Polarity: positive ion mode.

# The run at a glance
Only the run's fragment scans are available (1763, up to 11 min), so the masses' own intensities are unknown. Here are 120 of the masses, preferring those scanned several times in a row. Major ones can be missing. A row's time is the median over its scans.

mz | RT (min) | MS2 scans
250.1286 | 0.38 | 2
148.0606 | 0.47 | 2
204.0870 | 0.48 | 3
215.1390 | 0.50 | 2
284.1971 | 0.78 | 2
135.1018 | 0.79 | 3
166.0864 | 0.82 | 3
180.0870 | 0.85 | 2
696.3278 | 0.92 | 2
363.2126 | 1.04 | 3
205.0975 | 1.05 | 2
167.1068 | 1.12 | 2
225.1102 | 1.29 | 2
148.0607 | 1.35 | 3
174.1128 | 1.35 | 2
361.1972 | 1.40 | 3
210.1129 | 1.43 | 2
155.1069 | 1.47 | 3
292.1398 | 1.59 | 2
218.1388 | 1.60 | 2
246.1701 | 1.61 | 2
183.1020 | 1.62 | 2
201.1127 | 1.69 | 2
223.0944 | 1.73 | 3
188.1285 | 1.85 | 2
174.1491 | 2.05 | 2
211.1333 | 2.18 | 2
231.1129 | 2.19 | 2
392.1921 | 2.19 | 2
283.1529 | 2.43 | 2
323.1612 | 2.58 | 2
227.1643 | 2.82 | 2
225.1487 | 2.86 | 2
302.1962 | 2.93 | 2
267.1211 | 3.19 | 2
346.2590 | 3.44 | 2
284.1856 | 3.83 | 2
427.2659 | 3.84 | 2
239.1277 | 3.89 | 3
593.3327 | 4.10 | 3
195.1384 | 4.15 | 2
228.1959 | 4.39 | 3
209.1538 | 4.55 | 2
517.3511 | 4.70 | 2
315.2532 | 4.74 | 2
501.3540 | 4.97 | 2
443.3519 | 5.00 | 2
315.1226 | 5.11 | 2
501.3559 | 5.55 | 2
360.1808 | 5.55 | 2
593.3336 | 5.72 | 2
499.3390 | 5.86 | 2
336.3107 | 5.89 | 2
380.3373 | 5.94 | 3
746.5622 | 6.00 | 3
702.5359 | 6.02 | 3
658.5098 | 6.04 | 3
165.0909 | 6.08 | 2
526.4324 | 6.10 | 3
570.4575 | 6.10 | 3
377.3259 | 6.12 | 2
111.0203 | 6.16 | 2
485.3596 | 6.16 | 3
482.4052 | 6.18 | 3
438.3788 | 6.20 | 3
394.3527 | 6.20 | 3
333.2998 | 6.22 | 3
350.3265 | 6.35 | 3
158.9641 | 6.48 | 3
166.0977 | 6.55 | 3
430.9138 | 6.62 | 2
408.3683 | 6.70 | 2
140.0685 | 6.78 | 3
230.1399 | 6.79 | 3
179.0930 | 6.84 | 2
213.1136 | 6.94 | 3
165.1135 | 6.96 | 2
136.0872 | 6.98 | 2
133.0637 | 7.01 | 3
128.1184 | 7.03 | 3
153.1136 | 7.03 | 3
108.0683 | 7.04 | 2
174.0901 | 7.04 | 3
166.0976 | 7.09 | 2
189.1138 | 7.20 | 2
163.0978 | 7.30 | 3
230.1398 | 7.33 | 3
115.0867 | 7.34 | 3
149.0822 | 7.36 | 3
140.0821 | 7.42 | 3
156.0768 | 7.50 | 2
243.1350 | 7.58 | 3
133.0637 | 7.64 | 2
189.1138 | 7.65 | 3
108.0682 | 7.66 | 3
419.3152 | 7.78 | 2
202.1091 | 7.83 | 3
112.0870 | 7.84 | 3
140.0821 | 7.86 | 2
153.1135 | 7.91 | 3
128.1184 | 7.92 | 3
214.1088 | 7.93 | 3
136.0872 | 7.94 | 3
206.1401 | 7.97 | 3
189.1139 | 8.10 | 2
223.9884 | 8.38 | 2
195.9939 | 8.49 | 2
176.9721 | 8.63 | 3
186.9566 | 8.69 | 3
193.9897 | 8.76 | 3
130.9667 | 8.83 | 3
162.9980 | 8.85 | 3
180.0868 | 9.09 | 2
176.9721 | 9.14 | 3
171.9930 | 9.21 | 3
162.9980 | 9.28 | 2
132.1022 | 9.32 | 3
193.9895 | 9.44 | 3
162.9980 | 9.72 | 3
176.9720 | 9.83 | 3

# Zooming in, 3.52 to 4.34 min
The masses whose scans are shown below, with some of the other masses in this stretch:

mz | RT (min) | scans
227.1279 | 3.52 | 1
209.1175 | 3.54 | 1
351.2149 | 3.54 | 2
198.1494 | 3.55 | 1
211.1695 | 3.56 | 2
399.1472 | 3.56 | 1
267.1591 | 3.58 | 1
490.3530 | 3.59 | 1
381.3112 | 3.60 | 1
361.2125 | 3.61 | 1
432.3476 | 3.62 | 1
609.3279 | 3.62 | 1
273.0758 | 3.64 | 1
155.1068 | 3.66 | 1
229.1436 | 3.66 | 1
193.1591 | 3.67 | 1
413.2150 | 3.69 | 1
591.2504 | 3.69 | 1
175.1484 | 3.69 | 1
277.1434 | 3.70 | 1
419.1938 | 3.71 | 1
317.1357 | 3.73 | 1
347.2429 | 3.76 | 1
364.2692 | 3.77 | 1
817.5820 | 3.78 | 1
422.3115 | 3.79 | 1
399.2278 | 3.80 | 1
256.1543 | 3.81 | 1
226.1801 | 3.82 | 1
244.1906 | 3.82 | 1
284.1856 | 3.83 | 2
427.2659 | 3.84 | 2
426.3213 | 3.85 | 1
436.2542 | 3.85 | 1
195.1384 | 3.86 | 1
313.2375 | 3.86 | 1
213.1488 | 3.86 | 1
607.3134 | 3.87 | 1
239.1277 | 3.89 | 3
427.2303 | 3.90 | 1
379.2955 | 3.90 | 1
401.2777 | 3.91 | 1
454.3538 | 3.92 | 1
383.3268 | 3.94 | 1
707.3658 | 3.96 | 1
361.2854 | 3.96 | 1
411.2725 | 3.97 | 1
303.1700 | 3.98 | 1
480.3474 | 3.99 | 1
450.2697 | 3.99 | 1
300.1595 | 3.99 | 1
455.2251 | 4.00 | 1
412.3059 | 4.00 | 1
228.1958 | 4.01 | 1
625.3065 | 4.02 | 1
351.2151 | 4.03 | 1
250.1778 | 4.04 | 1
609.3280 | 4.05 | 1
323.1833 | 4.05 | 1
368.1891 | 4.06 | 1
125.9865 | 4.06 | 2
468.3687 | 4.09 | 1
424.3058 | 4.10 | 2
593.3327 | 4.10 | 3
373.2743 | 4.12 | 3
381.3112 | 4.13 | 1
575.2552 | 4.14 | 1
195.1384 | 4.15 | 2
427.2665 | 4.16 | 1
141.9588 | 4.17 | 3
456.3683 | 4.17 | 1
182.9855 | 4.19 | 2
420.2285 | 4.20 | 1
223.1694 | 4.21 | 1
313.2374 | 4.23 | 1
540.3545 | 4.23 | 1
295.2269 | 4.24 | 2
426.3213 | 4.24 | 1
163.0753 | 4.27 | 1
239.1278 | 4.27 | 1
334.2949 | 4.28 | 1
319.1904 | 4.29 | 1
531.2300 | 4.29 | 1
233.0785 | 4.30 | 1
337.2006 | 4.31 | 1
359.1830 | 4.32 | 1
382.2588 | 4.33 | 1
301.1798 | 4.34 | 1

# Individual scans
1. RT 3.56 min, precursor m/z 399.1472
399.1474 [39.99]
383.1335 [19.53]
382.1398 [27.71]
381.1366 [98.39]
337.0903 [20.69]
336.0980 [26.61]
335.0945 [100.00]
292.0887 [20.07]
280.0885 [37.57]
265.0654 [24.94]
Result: [M+H]+ of C22H23ClN2O3; a weak lead is CCOC(=O)N1CCC(=C2c3ccc(Cl)cc3C(O)Cc3cccnc32)CC1 or something close to it. (p = 0.50). Class: Benzazepines.
Peak formulas, by exact mass: 265.0654 = C17H12ClN+• | 280.0885 = C18H15ClN+ | 292.0887 = C19H15ClN+ | 335.0945 = C20H16ClN2O+ | 381.1366 = C22H22ClN2O2+ | 399.1474 = precursor
Chance of each structure for C22H23ClN2O3 [M+H]+: CCOC(=O)N1CCC(=C2c3ccc(Cl)cc3C(O)Cc3cccnc32)CC1 0.20 | CCOC(=O)N1CCC(=C2c3ccc(Cl)cc3CC(O)c3cccnc32)CC1 0.08 | not listed 0.72

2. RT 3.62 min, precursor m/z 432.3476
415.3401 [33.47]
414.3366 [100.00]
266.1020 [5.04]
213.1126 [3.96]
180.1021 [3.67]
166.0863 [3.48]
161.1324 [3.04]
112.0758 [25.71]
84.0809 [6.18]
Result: [M+H]+ of C27H45NO3; a weak lead is CC1CNC2C(C)C3C(CC4C5CCC6CC(O)CCC6(C)C5CCC43C)OC2(O)C1 or something close to it. (p = 0.51). Class: Steroids and steroid derivatives.
Peak formulas, by exact mass: 84.0809 = C5H10N+ | 112.0758 = C6H10NO+ | 414.3366 = C27H44NO2+
Chance of each structure for C27H45NO3 [M+H]+: CC1CNC2C(C)C3C(CC4C5CCC6CC(O)CCC6(C)C5CCC43C)OC2(O)C1 0.35 | CC1CNC2(CC1O)OC1CC3C4CCC5CC(O)CCC5(C)C4CCC3(C)C1C2C 0.06 | Peimine, CC1CCC2N(C1)CC1C3CC4C(CC(O)C5CC(O)CCC54C)C3CCC1C2(C)O 0.03 | not listed 0.56

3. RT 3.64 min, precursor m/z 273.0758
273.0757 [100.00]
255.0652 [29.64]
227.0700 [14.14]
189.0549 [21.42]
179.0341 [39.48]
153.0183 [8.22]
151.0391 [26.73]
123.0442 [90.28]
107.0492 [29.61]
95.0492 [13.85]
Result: Tentatively BIDD:ER0071, O=C1c2c(O)cc(O)cc2OCC1c1ccc(O)cc1 (C15H12O5, [M+H]+). (p = 0.50). Class: Isoflavonoids.
Peak formulas, by exact mass: 95.0492 = C6H7O+ | 107.0492 = C7H7O+ | 123.0442 = C7H7O2+ | 151.0391 = C8H7O3+ | 153.0183 = C7H5O4+ | 179.0341 = C9H7O4+ | 189.0549 = C11H9O3+ | 227.0700 = C14H11O3+ | 255.0652 = C15H11O4+ | 273.0757 = precursor
Chance of each structure for C15H12O5 [M+H]+: BIDD:ER0071, O=C1c2c(O)cc(O)cc2OCC1c1ccc(O)cc1 0.50 | 6-Hydroxydihydrodaidzein, O=C1c2cc(O)c(O)cc2OCC1c1ccc(O)cc1 0.18 | 8-Hydroxydihydrodaidzein, O=C1c2ccc(O)c(O)c2OCC1c1ccc(O)cc1 0.05 | 7,8-dihydroxy-3-(4-hydroxyphenyl)-3,4-dihydrochromen-2-one, O=C1Oc2c(ccc(O)c2O)CC1c1ccc(O)cc1 0.04 | not listed 0.23

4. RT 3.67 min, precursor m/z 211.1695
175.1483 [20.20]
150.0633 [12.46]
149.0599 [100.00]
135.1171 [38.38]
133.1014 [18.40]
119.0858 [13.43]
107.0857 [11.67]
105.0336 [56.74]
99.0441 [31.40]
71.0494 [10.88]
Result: Ion C13H23O2+, likely [M+H]+ of C13H22O2; structure open.

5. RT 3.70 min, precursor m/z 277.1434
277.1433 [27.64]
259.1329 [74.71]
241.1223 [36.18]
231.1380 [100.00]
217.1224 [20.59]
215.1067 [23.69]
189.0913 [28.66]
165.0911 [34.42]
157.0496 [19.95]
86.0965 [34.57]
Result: Mass differences fit H2O to 259.1329, 2 H2O to 241.1223, CH2O2 to 231.1380, C2H4O2 to 217.1224. By mass alone: 86.0965 C5H12N+. Commonly read as 86.0965 (leucine or isoleucine immonium), though other structures fit.

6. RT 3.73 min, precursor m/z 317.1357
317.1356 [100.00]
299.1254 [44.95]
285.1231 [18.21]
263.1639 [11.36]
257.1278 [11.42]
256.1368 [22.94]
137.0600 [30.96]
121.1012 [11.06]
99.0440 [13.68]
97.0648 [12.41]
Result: Tentative composition C16H22NaO5+. (p = 0.80).
Peak formulas, by exact mass: 97.0648 = C6H9O+ | 99.0440 = C5H7O2+ | 121.1012 = C9H13+ | 137.0600 = C8H9O2+ | 299.1254 = C16H20NaO4+ | 317.1356 = precursor

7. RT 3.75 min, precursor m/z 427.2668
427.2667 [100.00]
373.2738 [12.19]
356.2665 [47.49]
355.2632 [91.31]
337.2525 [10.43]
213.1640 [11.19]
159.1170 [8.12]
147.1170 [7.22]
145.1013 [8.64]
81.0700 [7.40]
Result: Composition C21H40NaO7+; not identified further. Another ion of the same compound would help confirm this.

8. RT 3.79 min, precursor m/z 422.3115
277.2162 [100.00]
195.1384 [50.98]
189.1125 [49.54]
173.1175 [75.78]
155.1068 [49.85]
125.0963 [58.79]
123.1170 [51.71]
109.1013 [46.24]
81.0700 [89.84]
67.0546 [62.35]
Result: Likely the lipid MG 18:1;O3 (C21H40O7, [M+NH4]+). (p = 0.84).
Peak formulas, by exact mass: 67.0546 = C5H7+ | 81.0700 = C6H9+ | 109.1013 = C8H13+ | 123.1170 = C9H15+ | 125.0963 = C8H13O+ | 155.1068 = C9H15O2+ | 173.1175 = C9H17O3+ | 189.1125 = C9H17O4+ | 195.1384 = C12H19O2+ | 277.2162 = C18H29O2+

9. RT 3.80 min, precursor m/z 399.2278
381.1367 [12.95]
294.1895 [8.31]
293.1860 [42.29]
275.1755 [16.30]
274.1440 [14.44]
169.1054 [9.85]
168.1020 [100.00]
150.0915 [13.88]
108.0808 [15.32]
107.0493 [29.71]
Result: Ion C23H31N2O4+, likely [M+H]+ of C23H30N2O4; structure open. (p = 0.84).
Peak formulas, by exact mass: 107.0493 = C7H7O+ | 108.0808 = C7H10N+ | 150.0915 = C9H12NO+ | 168.1020 = C9H14NO2+ | 274.1440 = C16H20NO3+ | 275.1755 = C16H23N2O2+ | 293.1860 = C16H25N2O3+

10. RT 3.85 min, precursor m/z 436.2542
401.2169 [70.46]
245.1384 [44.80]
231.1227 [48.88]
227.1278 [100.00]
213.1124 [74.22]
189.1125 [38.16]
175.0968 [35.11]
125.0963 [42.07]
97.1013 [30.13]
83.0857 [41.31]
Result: Tentative composition C20H38NO9+.
Peak formulas, by exact mass: 83.0857 = C6H11+ | 97.1013 = C7H13+ | 125.0963 = C8H13O+ | 175.0968 = C8H15O4+ | 189.1125 = C9H17O4+ | 213.1124 = C11H17O4+ | 227.1278 = C12H19O4+ | 231.1227 = C11H19O5+ | 245.1384 = C12H21O5+ | 401.2169 = C20H33O8+

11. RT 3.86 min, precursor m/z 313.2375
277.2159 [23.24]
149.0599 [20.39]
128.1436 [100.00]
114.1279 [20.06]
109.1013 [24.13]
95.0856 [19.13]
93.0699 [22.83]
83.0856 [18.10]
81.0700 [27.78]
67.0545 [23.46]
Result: Ion C18H33O4+, likely [M+H]+ of C18H32O4; structure open. (p = 0.77).
Peak formulas, by exact mass: 67.0545 = C5H7+ | 81.0700 = C6H9+ | 83.0856 = C6H11+ | 93.0699 = C7H9+ | 95.0856 = C7H11+ | 109.1013 = C8H13+ | 149.0599 = C9H9O2+ | 277.2159 = C18H29O2+

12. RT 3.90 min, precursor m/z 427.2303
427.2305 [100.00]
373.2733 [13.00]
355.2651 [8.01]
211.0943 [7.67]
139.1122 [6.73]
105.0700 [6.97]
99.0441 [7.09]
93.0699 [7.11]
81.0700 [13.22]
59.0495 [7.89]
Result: Ion C20H36NaO8+, likely [M+Na]+ of C20H36O8; structure open. This scan alone may not settle the call. (p = 0.81).
Peak formulas, by exact mass: 59.0495 = C3H7O+ | 81.0700 = C6H9+ | 93.0699 = C7H9+ | 99.0441 = C5H7O2+ | 105.0700 = C8H9+ | 139.1122 = C9H15O+ | 211.0943 = C9H16NaO4+ | 427.2305 = precursor

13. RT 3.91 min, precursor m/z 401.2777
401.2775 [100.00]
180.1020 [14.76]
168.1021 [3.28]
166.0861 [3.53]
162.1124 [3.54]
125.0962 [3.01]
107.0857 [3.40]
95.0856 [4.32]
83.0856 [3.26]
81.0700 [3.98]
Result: Ion C22H38N2NaO3+, likely [M+Na]+ of C22H38N2O3; structure open. Another ion of the same compound would help confirm this. (p = 0.84).
Peak formulas, by exact mass: 81.0700 = C6H9+ | 83.0856 = C6H11+ | 95.0856 = C7H11+ | 107.0857 = C8H11+ | 125.0962 = C8H13O+ | 162.1124 = C7H16NO3+ | 166.0861 = C9H12NO2+ | 168.1021 = C9H14NO2+ | 180.1020 = C10H14NO2+ | 401.2775 = precursor

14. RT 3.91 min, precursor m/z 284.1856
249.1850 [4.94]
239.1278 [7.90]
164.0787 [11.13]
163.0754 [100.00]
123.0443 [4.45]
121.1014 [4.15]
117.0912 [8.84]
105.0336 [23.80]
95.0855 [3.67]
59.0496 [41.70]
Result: Tentative composition C15H26NO4+. Some main peaks are unassigned, so the spectrum may be mixed.

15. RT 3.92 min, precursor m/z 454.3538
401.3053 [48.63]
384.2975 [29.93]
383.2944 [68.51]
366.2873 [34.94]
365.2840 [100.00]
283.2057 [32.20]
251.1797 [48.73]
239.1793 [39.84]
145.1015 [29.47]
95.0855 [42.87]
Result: Ion C26H48NO5+, likely [M+NH4]+ of C26H44O5; structure open. (p = 0.89). Class: Steroids and steroid derivatives.
Peak formulas, by exact mass: 95.0855 = C7H11+ | 145.1015 = C11H13+ | 239.1793 = C18H23+ | 365.2840 = C26H37O+ | 383.2944 = C26H39O2+ | 401.3053 = C26H41O3+

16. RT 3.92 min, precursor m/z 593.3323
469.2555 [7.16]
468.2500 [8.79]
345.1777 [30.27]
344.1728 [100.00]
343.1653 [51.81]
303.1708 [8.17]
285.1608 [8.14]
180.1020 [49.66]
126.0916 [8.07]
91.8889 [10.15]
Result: Tentatively Urobilinogen, CCC1=C(C)C(Cc2[nH]c(Cc3[nH]c(CC4NC(=O)C(C)=C4CC)c(C)c3CCC(=O)O)c(CCC(=O)O)c2C)NC1=O (C33H44N4O6, [M+H]+). (p = 0.58). Class: Tetrapyrroles and derivatives.
Peak formulas, by exact mass: 126.0916 = C7H12NO+ | 180.1020 = C10H14NO2+ | 285.1608 = C17H21N2O2+ | 303.1708 = C17H23N2O3+ | 343.1653 = C19H23N2O4+ | 344.1728 = C19H24N2O4+• | 468.2500 = C26H34N3O5+
Chance of each structure for C33H44N4O6 [M+H]+: Urobilinogen, CCC1=C(C)C(Cc2[nH]c(Cc3[nH]c(CC4NC(=O)C(C)=C4CC)c(C)c3CCC(=O)O)c(CCC(=O)O)c2C)NC1=O 0.58 | CCC=C(C)C(Cc1[nH]c(C=C2N=C(CC3NC(=O)C(C)=C3CC)C(C)=C2CCC(=O)O)c(CCC(=O)O)c1C)NC=O 0.05 | not listed 0.37

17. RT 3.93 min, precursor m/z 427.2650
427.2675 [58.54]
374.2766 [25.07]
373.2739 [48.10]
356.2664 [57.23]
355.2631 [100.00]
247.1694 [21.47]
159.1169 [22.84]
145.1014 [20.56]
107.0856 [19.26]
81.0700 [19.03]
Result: Appears at about the same time as scan 8, and the two masses fit one molecule, C21H40O7, as [M+NH4]+ there and [M+Na]+ here. Without that clue: By mass alone: 159.1169 C12H15+, 145.1014 C11H13+, 107.0856 C8H11+, 81.0700 C6H9+.

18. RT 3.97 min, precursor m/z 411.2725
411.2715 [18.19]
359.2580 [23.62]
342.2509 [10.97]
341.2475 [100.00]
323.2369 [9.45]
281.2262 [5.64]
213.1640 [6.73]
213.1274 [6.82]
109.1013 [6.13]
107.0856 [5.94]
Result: By mass alone: 109.1013 C8H13+, 107.0856 C8H11+.

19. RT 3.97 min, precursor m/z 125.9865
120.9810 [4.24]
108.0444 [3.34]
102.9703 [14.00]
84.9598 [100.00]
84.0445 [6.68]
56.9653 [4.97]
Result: Likely calcium adduct ion: CaC3H4NO2+. (p = 0.65)

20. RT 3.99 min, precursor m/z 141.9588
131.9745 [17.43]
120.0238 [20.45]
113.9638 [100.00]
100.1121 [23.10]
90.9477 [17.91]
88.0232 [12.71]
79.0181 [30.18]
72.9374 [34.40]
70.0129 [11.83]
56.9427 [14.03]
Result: Likely iron adduct ion: FeC3H4NO2+. (p = 0.97)

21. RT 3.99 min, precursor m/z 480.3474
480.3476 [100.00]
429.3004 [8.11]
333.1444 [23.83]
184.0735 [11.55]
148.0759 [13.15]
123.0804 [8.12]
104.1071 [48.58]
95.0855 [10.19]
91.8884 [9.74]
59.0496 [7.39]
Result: By mass alone: 123.0804 C8H11O+, 104.1071 C5H14NO+, 95.0855 C7H11+, 59.0496 C3H7O+. Commonly read as 104.1071 (choline), though other structures fit.

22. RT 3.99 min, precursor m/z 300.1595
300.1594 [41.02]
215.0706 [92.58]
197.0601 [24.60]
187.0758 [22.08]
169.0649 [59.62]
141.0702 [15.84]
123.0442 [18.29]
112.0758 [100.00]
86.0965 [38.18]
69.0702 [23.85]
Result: Tentatively O=C(C=CC=CC=Cc1ccc(O)c(O)c1)N1CCCCC1 (C18H21NO3, [M+H]+). (p = 0.56).
Peak formulas, by exact mass: 69.0702 = C5H9+ | 86.0965 = C5H12N+ | 112.0758 = C6H10NO+ | 123.0442 = C7H7O2+ | 141.0702 = C11H9+ | 169.0649 = C12H9O+ | 187.0758 = C12H11O2+ | 197.0601 = C13H9O2+ | 215.0706 = C13H11O3+ | 300.1594 = precursor
Chance of each structure for C18H21NO3 [M+H]+: O=C(C=CC=CC=Cc1ccc(O)c(O)c1)N1CCCCC1 0.56 | not listed 0.44

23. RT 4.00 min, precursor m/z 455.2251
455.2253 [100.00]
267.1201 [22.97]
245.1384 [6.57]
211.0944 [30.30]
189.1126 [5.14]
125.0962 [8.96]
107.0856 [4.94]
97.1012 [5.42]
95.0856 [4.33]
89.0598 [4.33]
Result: Tentative composition C21H36NaO9+.
Peak formulas, by exact mass: 89.0598 = C4H9O2+ | 95.0856 = C7H11+ | 97.1012 = C7H13+ | 107.0856 = C8H11+ | 125.0962 = C8H13O+ | 189.1126 = C9H17O4+ | 211.0944 = C9H16NaO4+ | 245.1384 = C12H21O5+ | 267.1201 = C12H20NaO5+ | 455.2253 = precursor

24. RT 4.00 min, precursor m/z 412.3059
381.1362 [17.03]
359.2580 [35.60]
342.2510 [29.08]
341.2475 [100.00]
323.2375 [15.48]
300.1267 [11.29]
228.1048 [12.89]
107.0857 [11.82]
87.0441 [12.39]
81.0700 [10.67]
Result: Tentatively Norcholic acid, CC(CC(=O)O)C1CCC2C3C(O)CC4CC(O)CCC4(C)C3CC(O)C12C (C23H38O5, [M+NH4]+). (p = 0.50). Class: Steroids and steroid derivatives.
Peak formulas, by exact mass: 81.0700 = C6H9+ | 87.0441 = C4H7O2+ | 107.0857 = C8H11+ | 323.2375 = C23H31O+ | 341.2475 = C23H33O2+ | 359.2580 = C23H35O3+
Chance of each structure for C23H38O5 [M+NH4]+: Norcholic acid, CC(CC(=O)O)C1CCC2C3C(O)CC4CC(O)CCC4(C)C3CC(O)C12C 0.50 | CC(CCC(=O)O)C1CCC2C1C(O)CC1C2C(O)CC2CC(O)CCC21C 0.08 | CC(CCC(=O)O)C1CCC2C3C(O)CC4CC(O)CCC4C3CC(O)C12C 0.05 | Noravicholic acid, CC(CC(=O)O)C1C(O)CC2C3C(O)CC4CC(O)CCC4(C)C3CCC21C 0.04 | CC(CCC(=O)O)C1C(O)CC2C1CCC1C2C(O)CC2CC(O)CCC21C 0.04 | not listed 0.29

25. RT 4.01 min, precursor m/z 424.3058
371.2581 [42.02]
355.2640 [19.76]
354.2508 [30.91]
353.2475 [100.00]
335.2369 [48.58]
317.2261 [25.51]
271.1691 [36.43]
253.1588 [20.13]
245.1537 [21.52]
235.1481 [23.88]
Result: Tentatively 7-Ketodeoxycholic acid, CC(CCC(=O)O)C1CCC2C3C(=O)CC4CC(O)CCC4(C)C3CC(O)C12C (C24H38O5, [M+NH4]+). (p = 0.66). Class: Steroids and steroid derivatives.
Peak formulas, by exact mass: 335.2369 = C24H31O+ | 353.2475 = C24H33O2+ | 371.2581 = C24H35O3+
Chance of each structure for C24H38O5 [M+NH4]+: 7-Ketodeoxycholic acid, CC(CCC(=O)O)C1CCC2C3C(=O)CC4CC(O)CCC4(C)C3CC(O)C12C 0.66 | not listed 0.34

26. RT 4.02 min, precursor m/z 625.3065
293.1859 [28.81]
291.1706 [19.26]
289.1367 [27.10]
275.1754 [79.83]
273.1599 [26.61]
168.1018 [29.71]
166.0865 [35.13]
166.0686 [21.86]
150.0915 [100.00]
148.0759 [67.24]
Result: Ion C33H45N4O6S+, likely [M+H]+ of C33H44N4O6S; structure open. (p = 0.74).
Peak formulas, by exact mass: 148.0759 = C9H10NO+ | 150.0915 = C9H12NO+ | 166.0686 = C9H12NS+ | 166.0865 = C9H12NO2+ | 168.1018 = C9H14NO2+ | 273.1599 = C16H21N2O2+ | 275.1754 = C16H23N2O2+ | 289.1367 = C16H21N2OS+ | 291.1706 = C16H23N2O3+ | 293.1859 = C16H25N2O3+

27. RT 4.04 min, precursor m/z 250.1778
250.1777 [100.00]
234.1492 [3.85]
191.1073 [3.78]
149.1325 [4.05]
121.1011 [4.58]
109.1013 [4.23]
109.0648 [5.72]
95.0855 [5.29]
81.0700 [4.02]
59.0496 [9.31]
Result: [M+Na]+ of C13H25NO2; a weak lead is 13-aminotridec-8-enoic acid, NCCCCC=CCCCCCCC(=O)O or something close to it. (p = 0.62). Class: Fatty Acyls. Another ion of the same compound would help confirm this.
Peak formulas, by exact mass: 59.0496 = C3H7O+ | 81.0700 = C6H9+ | 95.0855 = C7H11+ | 109.0648 = C7H9O+ | 109.1013 = C8H13+ | 121.1011 = C9H13+ | 149.1325 = C11H17+ | 250.1777 = precursor

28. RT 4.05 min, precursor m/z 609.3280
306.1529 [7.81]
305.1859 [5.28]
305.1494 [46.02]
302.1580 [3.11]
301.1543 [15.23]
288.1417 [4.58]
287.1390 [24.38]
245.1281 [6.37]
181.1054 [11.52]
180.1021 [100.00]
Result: Tentative composition C33H45N4O7+. (p = 0.79). Class: Tetrapyrroles and derivatives.
Peak formulas, by exact mass: 180.1021 = C10H14NO2+ | 245.1281 = C14H17N2O2+ | 287.1390 = C16H19N2O3+ | 301.1543 = C17H21N2O3+ | 305.1494 = C16H21N2O4+ | 305.1859 = C17H25N2O3+

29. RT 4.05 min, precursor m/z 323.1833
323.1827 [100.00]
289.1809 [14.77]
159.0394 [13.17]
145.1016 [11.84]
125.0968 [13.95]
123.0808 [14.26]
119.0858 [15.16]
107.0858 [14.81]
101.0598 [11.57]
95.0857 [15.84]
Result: Ion C16H28NaO5+, likely [M+Na]+ of C16H28O5; structure open. Another ion of the same compound would help confirm this. (p = 0.88).
Peak formulas, by exact mass: 95.0857 = C7H11+ | 101.0598 = C5H9O2+ | 107.0858 = C8H11+ | 119.0858 = C9H11+ | 123.0808 = C8H11O+ | 125.0968 = C8H13O+ | 145.1016 = C11H13+ | 323.1827 = precursor

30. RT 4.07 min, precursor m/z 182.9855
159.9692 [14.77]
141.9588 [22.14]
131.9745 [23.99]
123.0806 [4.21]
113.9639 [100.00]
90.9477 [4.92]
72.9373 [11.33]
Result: Likely inorganic or metal-containing ion. (p = 0.80)

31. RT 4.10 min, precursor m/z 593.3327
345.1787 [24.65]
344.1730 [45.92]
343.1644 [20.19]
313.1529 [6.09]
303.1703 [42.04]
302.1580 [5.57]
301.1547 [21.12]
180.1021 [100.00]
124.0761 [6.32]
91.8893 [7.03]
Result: Tentatively Urobilinogen, CCC1=C(C)C(Cc2[nH]c(Cc3[nH]c(CC4NC(=O)C(C)=C4CC)c(C)c3CCC(=O)O)c(CCC(=O)O)c2C)NC1=O (C33H44N4O6, [M+H]+). (p = 0.69). Class: Tetrapyrroles and derivatives.
Peak formulas, by exact mass: 124.0761 = C7H10NO+ | 180.1021 = C10H14NO2+ | 301.1547 = C17H21N2O3+ | 303.1703 = C17H23N2O3+ | 343.1644 = C19H23N2O4+ | 344.1730 = C19H24N2O4+•
Chance of each structure for C33H44N4O6 [M+H]+: Urobilinogen, CCC1=C(C)C(Cc2[nH]c(Cc3[nH]c(CC4NC(=O)C(C)=C4CC)c(C)c3CCC(=O)O)c(CCC(=O)O)c2C)NC1=O 0.69 | CCC1=C(C)C(Cc2[nH]c(Cc3[nH]c(CC4NC(=O)C(CC)=C4C)c(C)c3CCC(=O)O)c(CCC(=O)O)c2C)NC1=O 0.06 | not listed 0.25

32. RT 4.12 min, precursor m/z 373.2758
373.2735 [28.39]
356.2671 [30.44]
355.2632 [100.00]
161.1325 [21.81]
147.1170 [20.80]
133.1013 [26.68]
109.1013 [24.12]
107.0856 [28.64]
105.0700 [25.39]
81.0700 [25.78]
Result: By mass alone: 161.1325 C12H17+, 147.1170 C11H15+, 133.1013 C10H13+, 109.1013 C8H13+, 107.0856 C8H11+, 105.0700 C8H9+, 81.0700 C6H9+.

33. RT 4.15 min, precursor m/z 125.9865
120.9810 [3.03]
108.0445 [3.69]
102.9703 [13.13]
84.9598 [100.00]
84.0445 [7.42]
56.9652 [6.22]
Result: Likely calcium adduct ion: CaC3H4NO2+. (p = 0.65)

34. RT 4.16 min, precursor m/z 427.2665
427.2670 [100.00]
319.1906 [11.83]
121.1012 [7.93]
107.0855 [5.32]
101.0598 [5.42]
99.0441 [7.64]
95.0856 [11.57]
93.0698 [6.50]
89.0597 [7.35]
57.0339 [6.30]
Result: Ion C21H40NaO7+, likely [M+Na]+ of C21H40O7; structure open. Another ion of the same compound would help confirm this. (p = 0.87).
Peak formulas, by exact mass: 57.0339 = C3H5O+ | 89.0597 = C4H9O2+ | 93.0698 = C7H9+ | 95.0856 = C7H11+ | 99.0441 = C5H7O2+ | 101.0598 = C5H9O2+ | 107.0855 = C8H11+ | 121.1012 = C9H13+ | 427.2670 = precursor

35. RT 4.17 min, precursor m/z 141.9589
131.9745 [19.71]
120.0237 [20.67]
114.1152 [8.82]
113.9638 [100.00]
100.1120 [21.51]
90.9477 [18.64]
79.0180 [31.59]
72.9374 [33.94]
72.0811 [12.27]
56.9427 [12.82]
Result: Likely iron adduct ion: FeC3H4NO2+. (p = 0.97)

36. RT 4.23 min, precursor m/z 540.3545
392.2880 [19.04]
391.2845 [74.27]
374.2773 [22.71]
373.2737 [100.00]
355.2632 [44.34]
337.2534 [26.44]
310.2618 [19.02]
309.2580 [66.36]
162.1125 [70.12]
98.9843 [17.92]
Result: By mass alone: 162.1125 C7H16NO3+.

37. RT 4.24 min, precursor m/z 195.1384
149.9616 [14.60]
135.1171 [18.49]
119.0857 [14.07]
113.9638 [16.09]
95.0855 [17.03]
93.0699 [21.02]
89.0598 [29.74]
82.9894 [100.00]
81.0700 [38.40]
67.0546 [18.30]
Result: Composition C12H19O2+; not identified further. (p = 0.99).
Peak formulas, by exact mass: 67.0546 = C5H7+ | 81.0700 = C6H9+ | 93.0699 = C7H9+ | 95.0855 = C7H11+ | 119.0857 = C9H11+ | 135.1171 = C10H15+

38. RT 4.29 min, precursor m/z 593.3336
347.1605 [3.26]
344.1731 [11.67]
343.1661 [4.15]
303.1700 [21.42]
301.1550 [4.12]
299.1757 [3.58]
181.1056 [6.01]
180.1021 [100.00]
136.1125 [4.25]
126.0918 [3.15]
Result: Tentatively Urobilinogen, CCC1=C(C)C(Cc2[nH]c(Cc3[nH]c(CC4NC(=O)C(C)=C4CC)c(C)c3CCC(=O)O)c(CCC(=O)O)c2C)NC1=O (C33H44N4O6, [M+H]+). (p = 0.61).
Peak formulas, by exact mass: 136.1125 = C9H14N+ | 180.1021 = C10H14NO2+ | 301.1550 = C17H21N2O3+ | 303.1700 = C17H23N2O3+ | 343.1661 = C19H23N2O4+ | 344.1731 = C19H24N2O4+•
Chance of each structure for C33H44N4O6 [M+H]+: Urobilinogen, CCC1=C(C)C(Cc2[nH]c(Cc3[nH]c(CC4NC(=O)C(C)=C4CC)c(C)c3CCC(=O)O)c(CCC(=O)O)c2C)NC1=O 0.61 | CCC1=C(C)C(Cc2[nH]c(Cc3[nH]c(CC4NC(=O)C(CC)=C4C)c(C)c3CCC(=O)O)c(CCC(=O)O)c2C)NC1=O 0.06 | not listed 0.33

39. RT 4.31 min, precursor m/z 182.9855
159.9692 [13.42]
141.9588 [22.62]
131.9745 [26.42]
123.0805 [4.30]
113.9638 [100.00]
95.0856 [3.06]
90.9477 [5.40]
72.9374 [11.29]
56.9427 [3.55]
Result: Likely inorganic or metal-containing ion. (p = 0.80)

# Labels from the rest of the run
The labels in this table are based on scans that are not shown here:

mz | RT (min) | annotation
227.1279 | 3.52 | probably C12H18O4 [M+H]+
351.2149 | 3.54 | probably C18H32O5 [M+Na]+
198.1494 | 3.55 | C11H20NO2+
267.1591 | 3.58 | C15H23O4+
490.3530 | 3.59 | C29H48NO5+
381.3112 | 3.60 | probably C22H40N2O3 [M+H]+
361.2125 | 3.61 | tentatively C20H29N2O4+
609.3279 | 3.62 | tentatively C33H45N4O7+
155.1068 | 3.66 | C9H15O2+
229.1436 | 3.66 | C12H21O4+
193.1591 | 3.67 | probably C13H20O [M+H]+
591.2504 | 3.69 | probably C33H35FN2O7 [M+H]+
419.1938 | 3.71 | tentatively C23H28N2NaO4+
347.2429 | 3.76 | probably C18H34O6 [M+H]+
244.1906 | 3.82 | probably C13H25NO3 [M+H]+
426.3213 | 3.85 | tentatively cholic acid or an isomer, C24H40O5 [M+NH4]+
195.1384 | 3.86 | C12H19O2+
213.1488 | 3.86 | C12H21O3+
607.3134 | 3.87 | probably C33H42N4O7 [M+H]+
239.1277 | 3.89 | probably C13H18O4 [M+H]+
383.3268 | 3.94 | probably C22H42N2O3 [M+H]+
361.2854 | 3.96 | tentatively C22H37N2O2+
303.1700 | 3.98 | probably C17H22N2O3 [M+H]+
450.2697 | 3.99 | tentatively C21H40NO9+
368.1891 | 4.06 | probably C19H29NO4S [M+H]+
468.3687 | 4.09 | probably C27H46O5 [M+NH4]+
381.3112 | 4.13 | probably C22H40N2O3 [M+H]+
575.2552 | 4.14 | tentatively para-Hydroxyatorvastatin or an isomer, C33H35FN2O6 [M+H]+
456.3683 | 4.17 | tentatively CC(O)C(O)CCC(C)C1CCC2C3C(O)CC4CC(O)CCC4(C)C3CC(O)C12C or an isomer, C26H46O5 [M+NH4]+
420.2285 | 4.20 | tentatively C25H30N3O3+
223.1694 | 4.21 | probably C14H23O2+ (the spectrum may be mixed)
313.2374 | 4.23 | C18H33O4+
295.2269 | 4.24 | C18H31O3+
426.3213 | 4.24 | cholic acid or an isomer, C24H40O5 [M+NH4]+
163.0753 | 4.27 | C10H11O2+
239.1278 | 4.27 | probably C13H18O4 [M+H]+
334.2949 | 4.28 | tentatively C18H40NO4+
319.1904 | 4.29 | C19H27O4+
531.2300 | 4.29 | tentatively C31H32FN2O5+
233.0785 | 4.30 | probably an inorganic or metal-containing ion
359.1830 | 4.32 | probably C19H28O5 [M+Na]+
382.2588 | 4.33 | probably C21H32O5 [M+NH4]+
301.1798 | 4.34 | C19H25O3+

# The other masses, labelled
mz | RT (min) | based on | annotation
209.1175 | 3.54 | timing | probably [M+H-H2O]+ of the molecule that gives 227.1279 (C12H18O4)
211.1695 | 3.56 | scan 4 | probably C13H22O2 [M+H]+
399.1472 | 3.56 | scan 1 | tentatively CCOC(=O)N1CCC(=C2c3ccc(Cl)cc3C(O)Cc3cccnc32)CC1 or an isomer, C22H23ClN2O3 [M+H]+
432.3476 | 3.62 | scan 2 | tentatively CC1CNC2C(C)C3C(CC4C5CCC6CC(O)CCC6(C)C5CCC43C)OC2(O)C1 or an isomer, C27H45NO3 [M+H]+
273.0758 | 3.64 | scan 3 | tentatively BIDD:ER0071, C15H12O5 [M+H]+
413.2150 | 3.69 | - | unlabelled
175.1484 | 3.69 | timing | probably [M+H-H2O]+ of the molecule that gives 193.1591 (C13H20O)
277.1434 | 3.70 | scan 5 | unlabelled
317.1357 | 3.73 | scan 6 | tentatively C16H22NaO5+
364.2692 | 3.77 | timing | probably [M+NH4]+ of the molecule that gives 347.2429 (C18H34O6)
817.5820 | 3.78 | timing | probably [2M+H]+ of the molecule that gives 426.3213 (tentatively cholic acid or an isomer)
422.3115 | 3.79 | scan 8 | likely MG 18:1;O3, C21H40O7 [M+NH4]+
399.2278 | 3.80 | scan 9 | probably C23H30N2O4 [M+H]+
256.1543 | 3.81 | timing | probably [M+NH4]+ of the molecule that gives 239.1277 (C13H18O4)
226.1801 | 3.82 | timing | probably [M+H-H2O]+ of the molecule that gives 244.1906 (C13H25NO3)
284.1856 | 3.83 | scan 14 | tentatively C15H26NO4+ (the spectrum may be mixed)
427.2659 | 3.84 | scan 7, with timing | probably [M+Na]+ of the molecule that gives 422.3115 (likely MG 18:1;O3)
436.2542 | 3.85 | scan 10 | tentatively C20H38NO9+
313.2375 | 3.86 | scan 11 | probably C18H32O4 [M+H]+
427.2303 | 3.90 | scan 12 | probably C20H36O8 [M+Na]+
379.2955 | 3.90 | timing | probably [M+H]+ of the molecule that gives 401.2777 (C22H38N2O3)
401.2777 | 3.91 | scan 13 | probably C22H38N2O3 [M+Na]+
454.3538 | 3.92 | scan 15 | probably C26H44O5 [M+NH4]+
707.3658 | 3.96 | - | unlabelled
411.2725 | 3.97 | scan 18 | unlabelled
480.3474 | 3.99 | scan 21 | unlabelled
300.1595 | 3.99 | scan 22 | tentatively O=C(C=CC=CC=Cc1ccc(O)c(O)c1)N1CCCCC1, C18H21NO3 [M+H]+
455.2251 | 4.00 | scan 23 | tentatively C21H36NaO9+
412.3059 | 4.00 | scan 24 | tentatively Norcholic acid, C23H38O5 [M+NH4]+
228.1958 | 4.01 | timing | probably [M+H]+ of the molecule that gives 250.1778 (tentatively 13-aminotridec-8-enoic acid or an isomer)
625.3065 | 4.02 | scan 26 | probably C33H44N4O6S [M+H]+
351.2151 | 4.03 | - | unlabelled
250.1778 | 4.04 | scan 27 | tentatively 13-aminotridec-8-enoic acid or an isomer, C13H25NO2 [M+Na]+
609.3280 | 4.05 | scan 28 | tentatively C33H45N4O7+
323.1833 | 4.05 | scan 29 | probably C16H28O5 [M+Na]+
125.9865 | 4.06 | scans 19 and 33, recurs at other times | probably a calcium adduct ion (perhaps background, or a peak's tail)
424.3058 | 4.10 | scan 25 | tentatively 7-Ketodeoxycholic acid, C24H38O5 [M+NH4]+
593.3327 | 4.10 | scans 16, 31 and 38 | tentatively Urobilinogen, C33H44N4O6 [M+H]+
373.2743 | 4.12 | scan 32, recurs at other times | unlabelled (perhaps background, or a peak's tail)
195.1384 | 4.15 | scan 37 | C12H19O2+
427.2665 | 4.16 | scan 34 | probably C21H40O7 [M+Na]+
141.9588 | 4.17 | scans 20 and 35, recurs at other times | probably an iron adduct ion (perhaps background, or a peak's tail)
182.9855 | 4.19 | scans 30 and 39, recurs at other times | probably an inorganic or metal-containing ion (perhaps background, or a peak's tail)
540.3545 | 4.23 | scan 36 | unlabelled
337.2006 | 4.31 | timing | probably [M+H]+ of the molecule that gives 359.1830 (C19H28O5)

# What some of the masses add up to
- At 3.52 min, 2 masses probably come from one molecule, C12H18O4: 227.1279 [M+H]+ and 209.1175 [M+H-H2O]+.
- At 3.67 min, 2 masses probably come from one molecule, C13H20O: 193.1591 [M+H]+ and 175.1484 [M+H-H2O]+.
- At 3.76 min, 2 masses probably come from one molecule, C18H34O6: 347.2429 [M+H]+ and 364.2692 [M+NH4]+.
- At 3.79 min, 2 masses probably come from one molecule, likely MG 18:1;O3 (C21H40O7): 422.3115 [M+NH4]+ and 427.2659 [M+Na]+.
- At 3.82 min, 2 masses probably come from one molecule, C13H25NO3: 244.1906 [M+H]+ and 226.1801 [M+H-H2O]+.
- At 3.85 min, 2 masses probably come from one molecule, tentatively cholic acid or an isomer (C24H40O5): 426.3213 [M+NH4]+ and 817.5820 [2M+H]+.
- At 3.89 min, 2 masses probably come from one molecule, C13H18O4: 239.1277 [M+H]+ and 256.1543 [M+NH4]+.
- At 3.91 min, 2 masses probably come from one molecule, C22H38N2O3: 401.2777 [M+Na]+ and 379.2955 [M+H]+.
- At 4.04 min, 2 masses probably come from one molecule, tentatively 13-aminotridec-8-enoic acid or an isomer (C13H25NO2): 250.1778 [M+Na]+ and 228.1958 [M+H]+.
- At 4.32 min, 2 masses probably come from one molecule, C19H28O5: 359.1830 [M+Na]+ and 337.2006 [M+H]+.